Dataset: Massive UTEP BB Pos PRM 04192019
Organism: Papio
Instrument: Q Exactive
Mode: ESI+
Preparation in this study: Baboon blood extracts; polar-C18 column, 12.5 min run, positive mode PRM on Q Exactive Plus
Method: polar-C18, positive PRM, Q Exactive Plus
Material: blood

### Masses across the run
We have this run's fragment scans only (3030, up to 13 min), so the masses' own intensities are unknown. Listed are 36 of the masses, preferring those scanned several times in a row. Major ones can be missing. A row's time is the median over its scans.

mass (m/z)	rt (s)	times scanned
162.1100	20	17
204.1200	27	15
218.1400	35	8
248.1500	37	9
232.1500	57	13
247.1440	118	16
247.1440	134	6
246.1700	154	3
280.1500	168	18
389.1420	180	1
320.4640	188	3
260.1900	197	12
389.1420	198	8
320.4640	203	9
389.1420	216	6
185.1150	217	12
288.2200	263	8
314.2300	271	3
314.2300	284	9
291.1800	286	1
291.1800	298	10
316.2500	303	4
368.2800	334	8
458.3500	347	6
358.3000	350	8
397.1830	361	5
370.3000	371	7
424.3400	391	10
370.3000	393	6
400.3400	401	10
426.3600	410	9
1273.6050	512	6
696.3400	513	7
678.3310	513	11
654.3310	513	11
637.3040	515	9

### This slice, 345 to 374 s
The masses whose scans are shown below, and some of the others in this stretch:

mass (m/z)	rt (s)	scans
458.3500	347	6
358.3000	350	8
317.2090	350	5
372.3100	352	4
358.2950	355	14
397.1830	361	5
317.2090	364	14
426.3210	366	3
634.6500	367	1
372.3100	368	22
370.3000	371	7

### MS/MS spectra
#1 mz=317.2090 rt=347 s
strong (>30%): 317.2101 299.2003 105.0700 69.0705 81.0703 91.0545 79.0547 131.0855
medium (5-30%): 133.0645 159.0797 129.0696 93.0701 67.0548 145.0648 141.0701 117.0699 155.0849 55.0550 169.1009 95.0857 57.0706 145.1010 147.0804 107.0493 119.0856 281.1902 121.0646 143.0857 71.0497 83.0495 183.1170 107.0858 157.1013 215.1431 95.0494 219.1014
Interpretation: The ion is C20H29O3+.
Peak assignments:
m/z 317.2101 precursor
m/z 299.2003 C20H27O2+ (loss of H2O)
m/z 281.1902 C20H25O+ (loss of 2 H2O)
m/z 219.1014 C13H15O3+ (loss of C7H14)
m/z 215.1431 C15H19O+
m/z 183.1170 C14H15+
m/z 169.1009 C13H13+
m/z 159.0797 C11H11O+
m/z 157.1013 C12H13+
m/z 155.0849 C12H11+
m/z 147.0804 C10H11O+
m/z 145.1010 C11H13+
m/z 145.0648 C10H9O+
m/z 143.0857 C11H11+
m/z 141.0701 C11H9+
m/z 133.0645 C9H9O+
m/z 131.0855 C10H11+
m/z 129.0696 C10H9+
m/z 121.0646 C8H9O+
m/z 119.0856 C9H11+
m/z 117.0699 C9H9+
m/z 107.0858 C8H11+
m/z 107.0493 C7H7O+
m/z 105.0700 C8H9+
m/z 95.0857 C7H11+
m/z 95.0494 C6H7O+
m/z 93.0701 C7H9+
m/z 91.0545 C7H7+
m/z 83.0495 C5H7O+
m/z 81.0703 C6H9+
m/z 79.0547 C6H7+
m/z 71.0497 C4H7O+
m/z 69.0705 C5H9+
m/z 67.0548 C5H7+
m/z 57.0706 C4H9+
m/z 55.0550 C4H7+

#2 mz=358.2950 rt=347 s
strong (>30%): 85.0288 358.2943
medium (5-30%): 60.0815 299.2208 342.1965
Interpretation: [M+H]+ of CAR 13:0, C20H39NO4 (rule-based lipid annotation).
Peak assignments:
m/z 358.2943 precursor
m/z 299.2208 C17H31O4+ (loss of C3H9N)
m/z 85.0288 C4H5O2+
m/z 60.0815 C3H10N+

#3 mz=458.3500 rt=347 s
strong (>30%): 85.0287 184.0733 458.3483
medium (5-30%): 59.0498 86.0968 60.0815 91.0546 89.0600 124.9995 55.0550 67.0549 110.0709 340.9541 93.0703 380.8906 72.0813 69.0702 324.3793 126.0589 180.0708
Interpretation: CAR 18:1;O2, C25H47NO6, [M+H]+; acylcarnitine by its class-specific fragments. The places of the oxygens and of any double bond are not determined.
Peak assignments:
m/z 458.3483 precursor
m/z 93.0703 C7H9+
m/z 91.0546 C7H7+
m/z 86.0968 C5H12N+
m/z 85.0287 C4H5O2+
m/z 72.0813 C4H10N+
m/z 69.0702 C5H9+
m/z 67.0549 C5H7+
m/z 60.0815 C3H10N+
m/z 59.0498 C3H7O+
m/z 55.0550 C4H7+

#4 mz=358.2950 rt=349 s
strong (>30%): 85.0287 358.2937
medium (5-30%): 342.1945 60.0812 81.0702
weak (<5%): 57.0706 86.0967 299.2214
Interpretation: acylcarnitine; CAR 13:0; C20H39NO4; [M+H]+.
Peak assignments:
m/z 358.2937 precursor
m/z 299.2214 C17H31O4+ (loss of C3H9N)
m/z 86.0967 C5H12N+
m/z 85.0287 C4H5O2+
m/z 81.0702 C6H9+
m/z 60.0812 C3H10N+
m/z 57.0706 C4H9+

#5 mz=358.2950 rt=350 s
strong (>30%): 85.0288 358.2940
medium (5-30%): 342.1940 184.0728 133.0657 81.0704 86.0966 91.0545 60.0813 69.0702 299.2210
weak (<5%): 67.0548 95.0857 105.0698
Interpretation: Fragments are those of a acylcarnitine. Mass fits CAR 13:0, C20H39NO4, as [M+H]+.
Peak assignments:
m/z 358.2940 precursor
m/z 299.2210 C17H31O4+ (loss of C3H9N)
m/z 133.0657 C9H9O+
m/z 105.0698 C8H9+
m/z 95.0857 C7H11+
m/z 91.0545 C7H7+
m/z 86.0966 C5H12N+
m/z 85.0288 C4H5O2+
m/z 81.0704 C6H9+
m/z 69.0702 C5H9+
m/z 67.0548 C5H7+
m/z 60.0813 C3H10N+

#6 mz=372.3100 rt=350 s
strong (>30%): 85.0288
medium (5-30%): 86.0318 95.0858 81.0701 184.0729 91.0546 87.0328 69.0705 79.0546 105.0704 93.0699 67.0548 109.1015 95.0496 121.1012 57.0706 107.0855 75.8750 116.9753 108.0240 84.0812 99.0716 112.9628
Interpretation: The ion is C21H42NO4+. Class: Fatty Acyls.
Peak assignments:
m/z 121.1012 C9H13+
m/z 109.1015 C8H13+
m/z 107.0855 C8H11+
m/z 105.0704 C8H9+
m/z 95.0858 C7H11+
m/z 95.0496 C6H7O+
m/z 93.0699 C7H9+
m/z 91.0546 C7H7+
m/z 85.0288 C4H5O2+
m/z 84.0812 C5H10N+
m/z 81.0701 C6H9+
m/z 79.0546 C6H7+
m/z 69.0705 C5H9+
m/z 67.0548 C5H7+
m/z 57.0706 C4H9+

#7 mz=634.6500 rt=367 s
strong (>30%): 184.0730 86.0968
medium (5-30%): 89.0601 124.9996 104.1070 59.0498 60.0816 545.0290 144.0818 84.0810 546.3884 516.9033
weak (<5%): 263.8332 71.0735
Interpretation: By mass alone: 144.0818 C10H10N+, 104.1070 C5H14NO+, 89.0601 C4H9O2+, 86.0968 C5H12N+, 84.0810 C5H10N+, 60.0816 C3H10N+, 59.0498 C3H7O+. No formula scored well. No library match.

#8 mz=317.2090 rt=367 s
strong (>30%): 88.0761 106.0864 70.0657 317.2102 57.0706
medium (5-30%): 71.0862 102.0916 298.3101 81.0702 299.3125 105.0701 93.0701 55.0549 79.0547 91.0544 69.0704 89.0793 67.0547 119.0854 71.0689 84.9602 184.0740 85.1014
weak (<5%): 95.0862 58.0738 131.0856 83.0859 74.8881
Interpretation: By mass alone: 106.0864 C4H12NO2+, 105.0701 C8H9+, 93.0701 C7H9+, 91.0544 C7H7+, 88.0761 C4H10NO+, 85.1014 C6H13+, 81.0702 C6H9+, 79.0547 C6H7+, 71.0862 C5H11+, 70.0657 C4H8N+, 69.0704 C5H9+, 67.0547 C5H7+, 57.0706 C4H9+, 55.0549 C4H7+. No formula scored well. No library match.

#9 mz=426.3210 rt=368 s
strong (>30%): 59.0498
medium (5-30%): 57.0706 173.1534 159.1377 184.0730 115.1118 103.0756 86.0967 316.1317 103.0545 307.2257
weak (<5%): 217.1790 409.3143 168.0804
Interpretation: Ion C24H44NO5+, likely [M+NH4]+ of C24H40O5; structure open. A better scan would help confirm this.
Peak assignments:
m/z 307.2257 C19H31O3+
m/z 217.1790 C12H25O3+
m/z 173.1534 C10H21O2+
m/z 168.0804 C12H10N+
m/z 159.1377 C9H19O2+
m/z 115.1118 C7H15O+
m/z 103.0756 C5H11O2+
m/z 103.0545 C8H7+
m/z 59.0498 C3H7O+
m/z 57.0706 C4H9+

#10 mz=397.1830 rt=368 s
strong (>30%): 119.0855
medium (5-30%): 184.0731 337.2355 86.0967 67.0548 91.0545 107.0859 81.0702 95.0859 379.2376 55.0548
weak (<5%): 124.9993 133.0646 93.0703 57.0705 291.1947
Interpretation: By mass alone: 107.0859 C8H11+, 95.0859 C7H11+, 91.0545 C7H7+, 86.0967 C5H12N+, 81.0702 C6H9+, 67.0548 C5H7+, 55.0548 C4H7+. No formula scored well. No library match.

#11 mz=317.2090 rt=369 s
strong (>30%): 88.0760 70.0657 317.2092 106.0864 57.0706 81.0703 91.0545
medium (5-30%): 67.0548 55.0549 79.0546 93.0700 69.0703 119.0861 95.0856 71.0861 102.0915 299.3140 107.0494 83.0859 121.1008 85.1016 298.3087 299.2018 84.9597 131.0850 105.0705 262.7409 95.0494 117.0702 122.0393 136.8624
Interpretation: By mass alone: 119.0861 C9H11+, 117.0702 C9H9+, 106.0864 C4H12NO2+, 105.0705 C8H9+, 95.0856 C7H11+, 93.0700 C7H9+, 91.0545 C7H7+, 88.0760 C4H10NO+, 85.1016 C6H13+, 83.0859 C6H11+, 81.0703 C6H9+, 79.0546 C6H7+, 71.0861 C5H11+, 70.0657 C4H8N+, 69.0703 C5H9+, 67.0548 C5H7+, 57.0706 C4H9+, 55.0549 C4H7+. Candidate ion formulas, none certain: C15H29N2O5+ 0.50. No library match.

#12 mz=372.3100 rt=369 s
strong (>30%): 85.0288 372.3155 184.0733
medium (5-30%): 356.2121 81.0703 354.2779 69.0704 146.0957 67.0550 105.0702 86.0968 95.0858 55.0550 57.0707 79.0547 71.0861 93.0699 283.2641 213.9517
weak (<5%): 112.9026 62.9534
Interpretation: By mass alone: 105.0702 C8H9+, 95.0858 C7H11+, 93.0699 C7H9+, 86.0968 C5H12N+, 85.0288 C4H5O2+, 81.0703 C6H9+, 79.0547 C6H7+, 71.0861 C5H11+, 69.0704 C5H9+, 67.0550 C5H7+, 57.0707 C4H9+, 55.0550 C4H7+. No formula scored well. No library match.

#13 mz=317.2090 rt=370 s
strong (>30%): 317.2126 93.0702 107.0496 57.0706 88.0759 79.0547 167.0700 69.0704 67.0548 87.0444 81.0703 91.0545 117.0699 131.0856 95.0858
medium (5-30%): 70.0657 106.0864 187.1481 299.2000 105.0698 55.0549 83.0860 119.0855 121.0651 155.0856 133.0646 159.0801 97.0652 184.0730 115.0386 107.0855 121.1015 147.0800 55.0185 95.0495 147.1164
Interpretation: Losses from the precursor: H2O to 299.2000. Candidate ion formulas, none certain: C15H29N2O5+ 0.55. Top candidate: [M+H]+ of C15H28N2O5. Under C15H29N2O5+: assigned ions: 187.1481 C14H19+, 167.0700 C9H11O3+, 159.0801 C11H11O+, 155.0856 C12H11+, 147.1164 C11H15+, 147.0800 C10H11O+, 133.0646 C9H9O+, 131.0856 C10H11+, 121.1015 C9H13+, 121.0651 C8H9O+, 119.0855 C9H11+, 117.0699 C9H9+, 115.0386 C5H7O3+, 107.0855 C8H11+, 107.0496 C7H7O+, 106.0864 C4H12NO2+, 105.0698 C8H9+, 97.0652 C6H9O+, 95.0858 C7H11+, 95.0495 C6H7O+, 93.0702 C7H9+, 91.0545 C7H7+, 88.0759 C4H10NO+, 87.0444 C4H7O2+, 83.0860 C6H11+, 81.0703 C6H9+, 79.0547 C6H7+, 70.0657 C4H8N+, 69.0704 C5H9+, 67.0548 C5H7+, 57.0706 C4H9+, 55.0549 C4H7+, 55.0185 C3H3O+. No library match.

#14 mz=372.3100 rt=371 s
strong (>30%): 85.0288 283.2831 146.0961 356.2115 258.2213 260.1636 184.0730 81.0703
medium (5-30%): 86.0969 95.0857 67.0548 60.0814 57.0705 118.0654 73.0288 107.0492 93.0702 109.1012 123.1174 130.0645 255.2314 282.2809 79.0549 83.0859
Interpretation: By mass alone: 123.1174 C9H15+, 118.0654 C8H8N+, 95.0857 C7H11+, 93.0702 C7H9+, 86.0969 C5H12N+, 85.0288 C4H5O2+, 83.0859 C6H11+, 81.0703 C6H9+, 79.0549 C6H7+, 73.0288 C3H5O2+, 67.0548 C5H7+, 60.0814 C3H10N+, 57.0705 C4H9+. No formula scored well. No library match.

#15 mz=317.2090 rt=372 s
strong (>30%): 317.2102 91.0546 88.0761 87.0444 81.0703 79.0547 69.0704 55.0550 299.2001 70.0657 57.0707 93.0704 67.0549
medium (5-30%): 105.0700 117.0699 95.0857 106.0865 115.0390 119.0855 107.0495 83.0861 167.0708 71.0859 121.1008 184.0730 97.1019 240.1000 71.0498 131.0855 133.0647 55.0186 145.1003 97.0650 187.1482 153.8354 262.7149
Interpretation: Losses from the precursor: H2O to 299.2001. By mass alone: 106.0865 C4H12NO2+, 105.0700 C8H9+, 97.1019 C7H13+, 95.0857 C7H11+, 93.0704 C7H9+, 91.0546 C7H7+, 88.0761 C4H10NO+, 87.0444 C4H7O2+, 83.0861 C6H11+, 81.0703 C6H9+, 79.0547 C6H7+, 71.0859 C5H11+, 70.0657 C4H8N+, 69.0704 C5H9+, 67.0549 C5H7+, 57.0707 C4H9+, 55.0550 C4H7+, 55.0186 C3H3O+. Candidate ion formulas, none certain: C15H29N2O5+ 0.18. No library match.

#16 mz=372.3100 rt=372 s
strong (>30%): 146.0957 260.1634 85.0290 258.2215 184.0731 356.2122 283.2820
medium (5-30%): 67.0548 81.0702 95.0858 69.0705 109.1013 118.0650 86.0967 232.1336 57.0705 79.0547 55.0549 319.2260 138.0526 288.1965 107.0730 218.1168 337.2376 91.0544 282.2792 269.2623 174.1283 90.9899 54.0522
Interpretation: By mass alone: 109.1013 C8H13+, 95.0858 C7H11+, 91.0544 C7H7+, 86.0967 C5H12N+, 85.0290 C4H5O2+, 81.0702 C6H9+, 79.0547 C6H7+, 69.0705 C5H9+, 67.0548 C5H7+, 57.0705 C4H9+, 55.0549 C4H7+. No formula scored well. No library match.

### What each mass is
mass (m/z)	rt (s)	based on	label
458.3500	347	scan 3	CAR 18:1;O2, C25H47NO6 [M+H]+
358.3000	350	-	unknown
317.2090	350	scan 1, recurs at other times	C20H29O3+ (perhaps background, or a peak's tail)
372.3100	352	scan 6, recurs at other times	C21H42NO4+ (perhaps background, or a peak's tail)
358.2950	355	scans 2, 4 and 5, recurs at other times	CAR 13:0, C20H39NO4 [M+H]+ (perhaps background, or a peak's tail)
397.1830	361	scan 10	unknown
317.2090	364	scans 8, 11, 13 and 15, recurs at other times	unknown (perhaps background, or a peak's tail)
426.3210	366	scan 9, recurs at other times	probably C24H40O5 [M+NH4]+ (perhaps background, or a peak's tail)
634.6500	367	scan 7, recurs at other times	unknown (perhaps background, or a peak's tail)
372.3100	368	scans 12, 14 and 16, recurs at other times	unknown (perhaps background, or a peak's tail)
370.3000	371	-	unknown